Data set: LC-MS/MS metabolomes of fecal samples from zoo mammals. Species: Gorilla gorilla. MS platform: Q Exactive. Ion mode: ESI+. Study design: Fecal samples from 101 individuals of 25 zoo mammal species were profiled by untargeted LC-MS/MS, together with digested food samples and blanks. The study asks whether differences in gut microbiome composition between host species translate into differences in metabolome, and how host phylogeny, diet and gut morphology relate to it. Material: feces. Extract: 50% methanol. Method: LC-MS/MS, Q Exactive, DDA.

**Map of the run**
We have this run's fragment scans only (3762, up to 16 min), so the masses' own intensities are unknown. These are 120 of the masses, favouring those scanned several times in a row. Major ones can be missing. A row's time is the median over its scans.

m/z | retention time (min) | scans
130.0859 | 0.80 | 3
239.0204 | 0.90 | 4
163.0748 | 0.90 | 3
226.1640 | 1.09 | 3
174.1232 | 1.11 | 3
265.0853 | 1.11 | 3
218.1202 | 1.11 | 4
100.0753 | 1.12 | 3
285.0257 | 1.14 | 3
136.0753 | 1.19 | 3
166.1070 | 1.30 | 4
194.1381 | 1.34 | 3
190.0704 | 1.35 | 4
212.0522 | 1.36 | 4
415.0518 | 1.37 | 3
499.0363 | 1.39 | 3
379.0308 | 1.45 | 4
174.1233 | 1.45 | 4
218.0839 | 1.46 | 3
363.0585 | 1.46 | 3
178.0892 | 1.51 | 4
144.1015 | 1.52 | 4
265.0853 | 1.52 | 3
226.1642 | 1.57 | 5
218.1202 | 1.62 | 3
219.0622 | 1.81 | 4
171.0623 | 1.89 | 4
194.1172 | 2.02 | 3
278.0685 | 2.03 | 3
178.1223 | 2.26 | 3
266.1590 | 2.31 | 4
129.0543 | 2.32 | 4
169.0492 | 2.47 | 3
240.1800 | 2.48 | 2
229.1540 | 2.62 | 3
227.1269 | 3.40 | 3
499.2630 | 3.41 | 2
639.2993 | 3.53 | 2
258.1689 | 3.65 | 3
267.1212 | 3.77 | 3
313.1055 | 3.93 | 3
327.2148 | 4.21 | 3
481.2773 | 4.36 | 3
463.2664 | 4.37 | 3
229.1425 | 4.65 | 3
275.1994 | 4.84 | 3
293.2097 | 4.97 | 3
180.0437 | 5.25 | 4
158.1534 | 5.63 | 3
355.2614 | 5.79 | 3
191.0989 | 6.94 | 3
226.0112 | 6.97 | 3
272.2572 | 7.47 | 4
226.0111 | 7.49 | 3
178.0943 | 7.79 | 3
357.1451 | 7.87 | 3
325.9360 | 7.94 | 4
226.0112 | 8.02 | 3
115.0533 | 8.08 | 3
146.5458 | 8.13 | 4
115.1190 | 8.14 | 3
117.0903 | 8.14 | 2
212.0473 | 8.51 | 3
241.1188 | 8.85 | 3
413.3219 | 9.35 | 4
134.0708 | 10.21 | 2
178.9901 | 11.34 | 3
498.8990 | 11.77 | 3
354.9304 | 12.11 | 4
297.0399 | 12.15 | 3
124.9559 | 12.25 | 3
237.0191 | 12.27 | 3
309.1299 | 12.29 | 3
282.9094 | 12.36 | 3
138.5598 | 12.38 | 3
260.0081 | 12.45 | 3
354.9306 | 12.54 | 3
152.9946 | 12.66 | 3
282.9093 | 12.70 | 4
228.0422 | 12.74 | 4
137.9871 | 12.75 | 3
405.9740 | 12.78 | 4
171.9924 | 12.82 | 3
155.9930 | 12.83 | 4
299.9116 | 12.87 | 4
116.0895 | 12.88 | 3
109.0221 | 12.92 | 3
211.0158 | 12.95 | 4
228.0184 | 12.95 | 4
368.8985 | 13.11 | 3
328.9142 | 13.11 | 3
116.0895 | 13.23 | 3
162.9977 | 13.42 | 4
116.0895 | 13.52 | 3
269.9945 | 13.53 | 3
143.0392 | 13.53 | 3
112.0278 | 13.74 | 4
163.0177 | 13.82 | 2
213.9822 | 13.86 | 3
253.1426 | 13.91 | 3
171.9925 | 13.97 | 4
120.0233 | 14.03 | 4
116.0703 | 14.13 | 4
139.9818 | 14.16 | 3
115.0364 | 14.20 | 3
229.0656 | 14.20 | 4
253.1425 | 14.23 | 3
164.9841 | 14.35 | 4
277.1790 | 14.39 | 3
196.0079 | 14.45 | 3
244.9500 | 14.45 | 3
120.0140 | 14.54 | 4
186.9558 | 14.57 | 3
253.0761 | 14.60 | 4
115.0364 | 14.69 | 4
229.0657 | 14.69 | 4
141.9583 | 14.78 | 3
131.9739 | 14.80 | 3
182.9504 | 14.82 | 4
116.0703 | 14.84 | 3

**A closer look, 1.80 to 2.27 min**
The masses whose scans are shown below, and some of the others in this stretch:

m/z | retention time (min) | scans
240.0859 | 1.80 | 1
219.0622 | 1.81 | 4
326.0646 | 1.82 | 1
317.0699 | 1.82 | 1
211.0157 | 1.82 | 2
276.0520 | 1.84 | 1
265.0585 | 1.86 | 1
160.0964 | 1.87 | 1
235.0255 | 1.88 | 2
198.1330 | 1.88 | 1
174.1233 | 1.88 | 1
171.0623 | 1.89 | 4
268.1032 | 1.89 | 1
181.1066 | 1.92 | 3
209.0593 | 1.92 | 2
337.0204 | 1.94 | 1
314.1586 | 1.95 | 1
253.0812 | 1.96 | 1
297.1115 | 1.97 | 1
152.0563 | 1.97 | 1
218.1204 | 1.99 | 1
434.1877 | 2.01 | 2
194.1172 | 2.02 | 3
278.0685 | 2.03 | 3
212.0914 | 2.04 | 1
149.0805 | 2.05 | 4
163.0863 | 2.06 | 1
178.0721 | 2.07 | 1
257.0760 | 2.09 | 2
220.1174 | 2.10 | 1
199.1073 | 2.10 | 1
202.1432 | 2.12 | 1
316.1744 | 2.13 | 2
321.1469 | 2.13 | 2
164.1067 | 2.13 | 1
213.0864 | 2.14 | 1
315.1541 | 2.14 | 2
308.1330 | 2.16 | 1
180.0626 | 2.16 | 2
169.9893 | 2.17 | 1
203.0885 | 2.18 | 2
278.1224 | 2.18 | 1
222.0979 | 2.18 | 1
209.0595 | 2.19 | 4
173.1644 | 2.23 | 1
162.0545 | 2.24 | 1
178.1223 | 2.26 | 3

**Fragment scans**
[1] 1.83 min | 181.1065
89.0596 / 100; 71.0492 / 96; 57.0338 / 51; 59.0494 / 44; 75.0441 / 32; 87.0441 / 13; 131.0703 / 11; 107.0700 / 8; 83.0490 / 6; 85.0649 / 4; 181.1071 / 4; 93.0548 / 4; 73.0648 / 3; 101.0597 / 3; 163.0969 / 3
Composition C7H17O5+; not identified further. Estimated probability 1.00. Likely class: Glycerolipids.
Fragment ions: 181.1071 C7H17O5+ (precursor); 131.0703 C6H11O3+; 107.0700 C4H11O3+ (C3H6O2 lost); 89.0596 C4H9O2+ (C3H8O3 lost); 87.0441 C4H7O2+; 85.0649 C5H9O+; 83.0490 C5H7O+; 75.0441 C3H7O2+ (C4H10O3 lost); 71.0492 C4H7O+; 59.0494 C3H7O+ (C4H10O4 lost); 57.0338 C3H5O+

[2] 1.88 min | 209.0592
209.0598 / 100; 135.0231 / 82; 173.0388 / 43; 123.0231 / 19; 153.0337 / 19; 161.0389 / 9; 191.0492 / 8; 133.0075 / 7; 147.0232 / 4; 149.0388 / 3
Precursor ion composition C14H9O2+; no structure assigned.

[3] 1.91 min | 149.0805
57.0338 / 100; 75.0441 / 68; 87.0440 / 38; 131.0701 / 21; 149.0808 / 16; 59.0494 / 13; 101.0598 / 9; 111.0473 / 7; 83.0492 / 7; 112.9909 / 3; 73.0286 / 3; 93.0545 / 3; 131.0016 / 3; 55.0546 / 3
Level 3: related to the [M+H]+ ion of Ethylene glycol diglycidyl ether, C(COCC1CO1)OCC1CO1, with -C2H2 (-26.0157 Da). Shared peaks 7, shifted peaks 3. Likely C6H12O4, observed as [M+H]+. Suggests C2H2 fewer. The formula is firmer than the structure.
Fragment ions: 149.0808 C6H13O4+ (precursor); 131.0701 C6H11O3+ (H2O lost); 101.0598 C5H9O2+ (CH4O2 lost); 93.0545 C3H9O3+ (C3H4O lost); 87.0440 C4H7O2+ (C2H6O2 lost); 83.0492 C5H7O+; 75.0441 C3H7O2+ (C3H6O2 lost); 73.0286 C3H5O2+ (C3H8O2 lost); 59.0494 C3H7O+ (C3H6O3 lost); 57.0338 C3H5O+ (C3H8O3 lost); 55.0546 C4H7+ (C2H6O4 lost)

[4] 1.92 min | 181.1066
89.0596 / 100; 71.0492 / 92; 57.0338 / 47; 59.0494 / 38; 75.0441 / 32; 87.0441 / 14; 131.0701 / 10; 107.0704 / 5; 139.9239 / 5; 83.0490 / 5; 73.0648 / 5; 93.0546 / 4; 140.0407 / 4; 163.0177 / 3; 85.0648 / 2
Composition C7H17O5+; not identified further. Estimated probability 1.00. Likely class: Glycerolipids.
Fragment ions: 131.0701 C6H11O3+; 107.0704 C4H11O3+ (C3H6O2 lost); 89.0596 C4H9O2+ (C3H8O3 lost); 87.0441 C4H7O2+; 83.0490 C5H7O+; 75.0441 C3H7O2+ (C4H10O3 lost); 73.0648 C4H9O+ (C3H8O4 lost); 71.0492 C4H7O+; 59.0494 C3H7O+ (C4H10O4 lost); 57.0338 C3H5O+

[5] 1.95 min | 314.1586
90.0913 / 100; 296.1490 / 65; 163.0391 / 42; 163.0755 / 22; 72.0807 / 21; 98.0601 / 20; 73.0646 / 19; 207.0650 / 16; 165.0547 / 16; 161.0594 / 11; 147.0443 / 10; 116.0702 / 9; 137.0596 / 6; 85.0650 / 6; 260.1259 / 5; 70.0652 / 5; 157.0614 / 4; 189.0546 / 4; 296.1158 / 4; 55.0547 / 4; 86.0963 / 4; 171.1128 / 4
Likely formula C15H23NO6 ([M+H]+, ion C15H24NO6+). Estimated probability 0.91.
Fragment ions: 296.1490 C15H22NO5+ (H2O lost); 165.0547 C9H9O3+ (C6H15NO3 lost); 163.0755 C10H11O2+ (C5H13NO4 lost); 163.0391 C9H7O3+; 161.0594 C10H9O2+; 147.0443 C9H7O2+; 137.0596 C8H9O2+ (C7H15NO4 lost); 116.0702 C5H10NO2+ (C10H14O4 lost); 98.0601 C5H8NO+; 90.0913 C4H12NO+; 85.0650 C5H9O+; 73.0646 C4H9O+; 72.0807 C4H10N+; 70.0652 C4H8N+

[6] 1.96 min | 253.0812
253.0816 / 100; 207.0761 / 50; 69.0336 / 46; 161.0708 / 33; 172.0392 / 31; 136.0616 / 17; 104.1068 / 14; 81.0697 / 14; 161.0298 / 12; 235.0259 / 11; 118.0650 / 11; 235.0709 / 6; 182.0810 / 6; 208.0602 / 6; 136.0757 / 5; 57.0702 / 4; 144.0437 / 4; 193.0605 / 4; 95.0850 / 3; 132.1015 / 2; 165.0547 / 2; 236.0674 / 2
Ion C11H13N2O5+; neutral C11H12N2O5, RDBE 7; structure open.
Fragment ions: 253.0816 C11H13N2O5+ (precursor); 235.0709 C11H11N2O4+ (H2O lost); 208.0602 C10H10NO4+ (CH3NO lost); 207.0761 C10H11N2O3+ (CH2O2 lost); 193.0605 C9H9N2O3+ (C2H4O2 lost); 182.0810 C9H12NO3+ (C2HNO2 lost); 172.0392 C10H6NO2+; 161.0708 C9H9N2O+ (C2H4O4 lost); 144.0437 C9H6NO+ (C2H7NO4 lost); 136.0757 C8H10NO+ (C3H3NO4 lost); 118.0650 C8H8N+ (C3H5NO5 lost); 95.0850 C7H11+ (C4H2N2O5 lost); 81.0697 C6H9+ (C5H4N2O5 lost); 69.0336 C4H5O+ (C7H8N2O4 lost); 57.0702 C4H9+ (C7H4N2O5 lost)

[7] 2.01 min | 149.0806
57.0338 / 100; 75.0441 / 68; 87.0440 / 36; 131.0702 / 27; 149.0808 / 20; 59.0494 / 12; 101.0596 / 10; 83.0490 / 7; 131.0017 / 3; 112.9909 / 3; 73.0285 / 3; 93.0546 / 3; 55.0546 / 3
Level 3: related to the [M+H]+ ion of Ethylene glycol diglycidyl ether, C(COCC1CO1)OCC1CO1, with -C2H2 (-26.0157 Da). (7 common, 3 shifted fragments) Likely C6H12O4, observed as [M+H]+. Likely change: C2H2 fewer. The link is tentative.
Fragment ions: 149.0808 C6H13O4+ (precursor); 131.0702 C6H11O3+ (H2O lost); 101.0596 C5H9O2+ (CH4O2 lost); 93.0546 C3H9O3+ (C3H4O lost); 87.0440 C4H7O2+ (C2H6O2 lost); 83.0490 C5H7O+; 75.0441 C3H7O2+ (C3H6O2 lost); 73.0285 C3H5O2+ (C3H8O2 lost); 59.0494 C3H7O+ (C3H6O3 lost); 57.0338 C3H5O+ (C3H8O3 lost); 55.0546 C4H7+ (C2H6O4 lost)

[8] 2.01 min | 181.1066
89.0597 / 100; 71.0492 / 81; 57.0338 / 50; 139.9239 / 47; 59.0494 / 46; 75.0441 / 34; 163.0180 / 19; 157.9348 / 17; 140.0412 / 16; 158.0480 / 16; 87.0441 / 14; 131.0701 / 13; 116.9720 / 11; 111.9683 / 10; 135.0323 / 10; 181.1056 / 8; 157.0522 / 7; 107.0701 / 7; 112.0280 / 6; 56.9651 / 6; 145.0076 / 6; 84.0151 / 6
Likely formula C7H16O5 ([M+H]+, ion C7H17O5+). Estimated probability 0.97. Likely class: Glycerolipids.
Fragment ions: 181.1056 C7H17O5+ (precursor); 131.0701 C6H11O3+; 107.0701 C4H11O3+ (C3H6O2 lost); 89.0597 C4H9O2+ (C3H8O3 lost); 87.0441 C4H7O2+; 75.0441 C3H7O2+ (C4H10O3 lost); 71.0492 C4H7O+; 59.0494 C3H7O+ (C4H10O4 lost); 57.0338 C3H5O+
Possible structures for C7H16O5 [M+H]+ (probability): 3-(2-hydroxy-3-methoxypropoxy)propane-1,2-diol, COCC(O)COCC(O)CO (16%); 3-[(2S)-3-hydroxy-2-methoxypropoxy]propane-1,2-diol, COC(CO)COCC(O)CO (12%); COCC(CO)OC(CO)CO (in silico) (5%); 2-(2-hydroxy-3-methoxypropoxy)propane-1,3-diol, COCC(O)COC(CO)CO (4%); none of these (63%)

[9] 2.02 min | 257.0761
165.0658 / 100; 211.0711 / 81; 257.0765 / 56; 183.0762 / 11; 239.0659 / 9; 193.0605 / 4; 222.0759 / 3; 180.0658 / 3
Likely formula C10H12N2O6 ([M+H]+, ion C10H13N2O6+). Estimated probability 0.91.
Fragment ions: 257.0765 C10H13N2O6+ (precursor); 239.0659 C10H11N2O5+ (H2O lost); 211.0711 C9H11N2O4+ (CH2O2 lost); 183.0762 C8H11N2O3+ (C2H2O3 lost); 165.0658 C8H9N2O2+ (C2H4O4 lost)

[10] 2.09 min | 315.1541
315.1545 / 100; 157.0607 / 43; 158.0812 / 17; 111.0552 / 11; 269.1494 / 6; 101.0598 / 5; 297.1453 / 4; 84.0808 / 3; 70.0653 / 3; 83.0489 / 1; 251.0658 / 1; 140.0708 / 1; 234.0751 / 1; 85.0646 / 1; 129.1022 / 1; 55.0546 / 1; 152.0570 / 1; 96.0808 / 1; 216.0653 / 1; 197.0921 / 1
Composition C14H23N2O6+; not identified further. Estimated probability 0.97.
Fragment ions: 315.1545 C14H23N2O6+ (precursor); 297.1453 C14H21N2O5+ (H2O lost); 269.1494 C13H21N2O4+ (CH2O2 lost); 158.0812 C7H12NO3+ (C7H11NO3 lost); 157.0607 C6H9N2O3+ (C8H14O3 lost); 111.0552 C5H7N2O+; 101.0598 C5H9O2+; 84.0808 C5H10N+; 70.0653 C4H8N+

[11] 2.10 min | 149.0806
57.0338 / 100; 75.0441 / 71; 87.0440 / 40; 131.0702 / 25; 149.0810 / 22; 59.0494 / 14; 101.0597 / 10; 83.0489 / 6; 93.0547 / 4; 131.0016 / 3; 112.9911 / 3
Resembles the [M+H]+ spectrum of Ethylene glycol diglycidyl ether (C(COCC1CO1)OCC1CO1, m/z 175.0965); the precursor differs by -C2H2. 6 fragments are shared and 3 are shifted. Formula C6H12O4, [M+H]+. Most simply C2H2 fewer, position undetermined. The scaffold is a hypothesis.
Fragment ions: 149.0810 C6H13O4+ (precursor); 131.0702 C6H11O3+ (H2O lost); 101.0597 C5H9O2+ (CH4O2 lost); 93.0547 C3H9O3+ (C3H4O lost); 87.0440 C4H7O2+ (C2H6O2 lost); 83.0489 C5H7O+; 75.0441 C3H7O2+ (C3H6O2 lost); 59.0494 C3H7O+ (C3H6O3 lost); 57.0338 C3H5O+ (C3H8O3 lost)

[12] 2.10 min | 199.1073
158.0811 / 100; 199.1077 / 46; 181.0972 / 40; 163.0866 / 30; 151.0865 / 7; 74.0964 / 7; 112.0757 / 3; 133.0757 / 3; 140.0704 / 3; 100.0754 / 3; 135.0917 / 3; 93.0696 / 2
Ion formula probably C9H15N2O3+. Estimated probability 0.76.
Fragment ions: 199.1077 C9H15N2O3+ (precursor); 181.0972 C9H13N2O2+ (H2O lost); 163.0866 C9H11N2O+ (2 H2O lost); 158.0811 C7H12NO3+ (C2H3N lost); 151.0865 C8H11N2O+ (CH4O2 lost); 74.0964 C4H12N+ (C5H3NO3 lost)

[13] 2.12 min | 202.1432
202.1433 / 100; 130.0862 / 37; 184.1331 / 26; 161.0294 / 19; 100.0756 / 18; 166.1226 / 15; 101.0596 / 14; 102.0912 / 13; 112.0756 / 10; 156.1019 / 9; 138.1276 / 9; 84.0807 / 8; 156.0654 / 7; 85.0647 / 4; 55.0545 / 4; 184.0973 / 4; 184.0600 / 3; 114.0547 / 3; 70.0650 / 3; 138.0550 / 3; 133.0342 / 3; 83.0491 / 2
Composition C10H20NO3+; not identified further. Estimated probability 1.00.
Fragment ions: 202.1433 C10H20NO3+ (precursor); 184.1331 C10H18NO2+ (H2O lost); 166.1226 C10H16NO+ (2 H2O lost); 156.1019 C8H14NO2+ (C2H6O lost); 138.1276 C9H16N+ (CH2O2 + H2O lost); 130.0862 C6H12NO2+ (C4H8O lost); 114.0547 C5H8NO2+ (C5H12O lost); 112.0756 C6H10NO+ (C4H10O2 lost); 102.0912 C5H12NO+ (C5H8O2 lost); 101.0596 C5H9O2+ (C5H11NO lost); 100.0756 C5H10NO+ (C5H10O2 lost); 85.0647 C5H9O+ (C5H11NO2 lost); 84.0807 C5H10N+ (C5H10O3 lost); 83.0491 C5H7O+ (C5H13NO2 lost); 70.0650 C4H8N+ (C6H12O3 lost); 55.0545 C4H7+ (C6H13NO3 lost)

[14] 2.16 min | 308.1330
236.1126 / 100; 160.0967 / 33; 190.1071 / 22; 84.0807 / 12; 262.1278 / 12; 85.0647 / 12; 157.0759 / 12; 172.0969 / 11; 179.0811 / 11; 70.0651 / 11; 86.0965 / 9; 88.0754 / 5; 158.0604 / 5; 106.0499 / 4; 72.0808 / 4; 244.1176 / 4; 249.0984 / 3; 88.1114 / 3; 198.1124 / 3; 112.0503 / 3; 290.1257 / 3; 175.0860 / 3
Likely formula C12H21NO8 ([M+H]+, ion C12H22NO8+). Estimated probability 0.95.
Fragment ions: 262.1278 C11H20NO6+ (CH2O2 lost); 236.1126 C9H18NO6+ (C3H4O2 lost); 190.1071 C8H16NO4+ (C4H6O4 lost); 172.0969 C8H14NO3+ (C4H8O5 lost); 160.0967 C7H14NO3+ (C5H8O5 lost); 158.0604 C10H8NO+; 106.0499 C3H8NO3+; 88.0754 C4H10NO+; 86.0965 C5H12N+; 85.0647 C5H9O+; 84.0807 C5H10N+; 72.0808 C4H10N+; 70.0651 C4H8N+

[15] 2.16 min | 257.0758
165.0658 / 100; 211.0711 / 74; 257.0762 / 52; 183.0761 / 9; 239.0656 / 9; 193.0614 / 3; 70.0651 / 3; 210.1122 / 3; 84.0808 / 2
Likely formula C10H12N2O6 ([M+H]+, ion C10H13N2O6+). Estimated probability 0.91.
Fragment ions: 257.0762 C10H13N2O6+ (precursor); 239.0656 C10H11N2O5+ (H2O lost); 211.0711 C9H11N2O4+ (CH2O2 lost); 183.0761 C8H11N2O3+ (C2H2O3 lost); 165.0658 C8H9N2O2+ (C2H4O4 lost)

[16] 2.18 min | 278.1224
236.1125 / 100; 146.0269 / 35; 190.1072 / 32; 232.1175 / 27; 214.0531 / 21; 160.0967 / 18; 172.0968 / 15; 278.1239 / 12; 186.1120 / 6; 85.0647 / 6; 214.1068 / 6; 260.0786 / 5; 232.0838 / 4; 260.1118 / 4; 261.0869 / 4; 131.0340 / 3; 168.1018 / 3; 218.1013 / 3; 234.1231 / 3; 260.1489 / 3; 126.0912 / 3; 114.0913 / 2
Likely formula C11H19NO7 ([M+H]+, ion C11H20NO7+). Estimated probability 0.97. Likely class: Carboxylic acids and derivatives.
Fragment ions: 278.1239 C11H20NO7+ (precursor); 236.1125 C9H18NO6+ (C2H2O lost); 232.1175 C10H18NO5+ (CH2O2 lost); 214.1068 C10H16NO4+ (CH2O2 + H2O lost); 190.1072 C8H16NO4+ (C3H4O3 lost); 186.1120 C9H16NO3+ (C2H4O4 lost); 172.0968 C8H14NO3+ (C3H6O4 lost); 160.0967 C7H14NO3+ (C4H6O4 lost); 85.0647 C5H9O+ (C6H11NO6 lost)

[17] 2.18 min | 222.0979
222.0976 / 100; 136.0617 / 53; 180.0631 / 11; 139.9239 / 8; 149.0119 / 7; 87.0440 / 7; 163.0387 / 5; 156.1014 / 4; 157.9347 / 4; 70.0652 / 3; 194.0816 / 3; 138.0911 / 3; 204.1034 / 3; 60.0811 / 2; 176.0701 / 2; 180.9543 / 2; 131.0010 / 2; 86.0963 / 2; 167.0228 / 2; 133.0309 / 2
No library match. No confident formula. By mass alone: 136.0617 C5H6N5+, 87.0440 C4H7O2+, 70.0652 C4H8N+. Often a marker: 136.0617 (protonated adenine); isomers are possible.

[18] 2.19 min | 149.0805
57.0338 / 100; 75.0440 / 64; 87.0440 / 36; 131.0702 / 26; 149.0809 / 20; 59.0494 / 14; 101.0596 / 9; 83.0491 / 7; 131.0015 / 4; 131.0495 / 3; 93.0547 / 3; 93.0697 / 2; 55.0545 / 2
Level 3: related to the [M+H]+ ion of Ethylene glycol diglycidyl ether, C(COCC1CO1)OCC1CO1, with -C2H2 (-26.0157 Da). (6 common, 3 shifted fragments) That gives C6H12O4 ([M+H]+). Probably C2H2 fewer; the site is not known. The link is tentative.
Fragment ions: 149.0809 C6H13O4+ (precursor); 131.0702 C6H11O3+ (H2O lost); 101.0596 C5H9O2+ (CH4O2 lost); 93.0547 C3H9O3+ (C3H4O lost); 87.0440 C4H7O2+ (C2H6O2 lost); 83.0491 C5H7O+; 75.0440 C3H7O2+ (C3H6O2 lost); 59.0494 C3H7O+ (C3H6O3 lost); 57.0338 C3H5O+ (C3H8O3 lost); 55.0545 C4H7+ (C2H6O4 lost)

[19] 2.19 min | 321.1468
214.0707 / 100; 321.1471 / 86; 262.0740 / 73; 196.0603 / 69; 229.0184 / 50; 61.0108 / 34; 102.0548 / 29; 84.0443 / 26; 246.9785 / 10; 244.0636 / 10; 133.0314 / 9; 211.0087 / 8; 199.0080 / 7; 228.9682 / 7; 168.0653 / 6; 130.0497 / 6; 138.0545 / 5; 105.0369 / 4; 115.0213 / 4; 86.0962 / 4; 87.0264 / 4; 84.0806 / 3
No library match. Tentative formulas, best first: C13H25N2O5S+, score 0.42. Mass differences fit C3H9N to 262.0740. By mass alone: 130.0497 C5H8NO3+, 102.0548 C4H8NO2+, 84.0443 C4H6NO+. Often a marker: 84.0443 (glutamate or glutamine fragment); isomers are possible.

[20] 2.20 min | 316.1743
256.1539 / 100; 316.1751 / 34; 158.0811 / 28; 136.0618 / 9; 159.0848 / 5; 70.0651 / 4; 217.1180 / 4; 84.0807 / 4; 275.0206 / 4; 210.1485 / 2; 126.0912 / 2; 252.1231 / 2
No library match. Tentative formulas, best first: C15H26NO6+, score 0.75. Under C15H26NO6+: assigned ions: 256.1539 C13H22NO4+, 158.0811 C7H12NO3+, 70.0651 C4H8N+. Mass differences fit C2H4O2 to 256.1539.

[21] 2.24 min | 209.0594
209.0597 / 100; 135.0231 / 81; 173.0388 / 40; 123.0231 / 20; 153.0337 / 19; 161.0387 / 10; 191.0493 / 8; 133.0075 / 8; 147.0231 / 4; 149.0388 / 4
Level 4: C14H9O2+.

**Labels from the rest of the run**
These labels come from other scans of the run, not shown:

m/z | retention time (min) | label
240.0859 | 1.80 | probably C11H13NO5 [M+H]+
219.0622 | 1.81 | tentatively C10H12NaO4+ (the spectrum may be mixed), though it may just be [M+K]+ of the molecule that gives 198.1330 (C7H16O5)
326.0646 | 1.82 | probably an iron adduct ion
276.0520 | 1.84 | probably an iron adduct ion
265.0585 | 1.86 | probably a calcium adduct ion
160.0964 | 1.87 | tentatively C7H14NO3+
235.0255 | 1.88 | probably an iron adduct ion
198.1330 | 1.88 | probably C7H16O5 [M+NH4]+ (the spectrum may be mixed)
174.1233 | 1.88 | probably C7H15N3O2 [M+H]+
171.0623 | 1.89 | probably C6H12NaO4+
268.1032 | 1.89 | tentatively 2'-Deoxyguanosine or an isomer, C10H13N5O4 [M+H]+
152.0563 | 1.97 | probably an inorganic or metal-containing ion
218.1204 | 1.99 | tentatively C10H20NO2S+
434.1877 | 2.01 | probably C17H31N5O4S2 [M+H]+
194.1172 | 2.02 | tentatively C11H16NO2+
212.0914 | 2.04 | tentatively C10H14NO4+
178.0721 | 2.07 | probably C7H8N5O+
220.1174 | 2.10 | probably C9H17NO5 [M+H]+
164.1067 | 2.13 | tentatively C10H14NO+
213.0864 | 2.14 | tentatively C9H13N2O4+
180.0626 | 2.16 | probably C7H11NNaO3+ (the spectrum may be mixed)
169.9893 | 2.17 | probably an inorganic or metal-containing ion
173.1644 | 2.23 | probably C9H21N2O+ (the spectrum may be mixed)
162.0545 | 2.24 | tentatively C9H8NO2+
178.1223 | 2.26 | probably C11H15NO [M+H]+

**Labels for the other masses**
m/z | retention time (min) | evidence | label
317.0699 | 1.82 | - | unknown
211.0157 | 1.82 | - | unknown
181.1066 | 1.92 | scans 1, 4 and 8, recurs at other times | probably C7H16O5 [M+H]+ (perhaps background, or a peak's tail)
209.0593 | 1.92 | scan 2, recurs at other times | C14H9O2+ (perhaps background, or a peak's tail)
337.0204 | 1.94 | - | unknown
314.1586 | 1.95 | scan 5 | probably C15H23NO6 [M+H]+
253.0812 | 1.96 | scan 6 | C11H13N2O5+
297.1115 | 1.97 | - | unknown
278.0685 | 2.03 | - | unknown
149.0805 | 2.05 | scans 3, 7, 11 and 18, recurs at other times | probably C6H12O4 [M+H]+ (perhaps background, or a peak's tail)
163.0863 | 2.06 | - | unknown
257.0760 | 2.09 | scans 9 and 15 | probably C10H12N2O6 [M+H]+
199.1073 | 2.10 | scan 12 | tentatively C9H15N2O3+
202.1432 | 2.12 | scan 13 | C10H20NO3+
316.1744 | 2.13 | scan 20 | unknown
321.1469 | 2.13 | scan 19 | unknown
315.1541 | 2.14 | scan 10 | C14H23N2O6+
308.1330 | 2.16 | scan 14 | probably C12H21NO8 [M+H]+
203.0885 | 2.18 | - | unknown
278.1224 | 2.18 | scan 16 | probably C11H19NO7 [M+H]+
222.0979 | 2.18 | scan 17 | unknown
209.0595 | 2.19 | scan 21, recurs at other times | C14H9O2+ (perhaps background, or a peak's tail)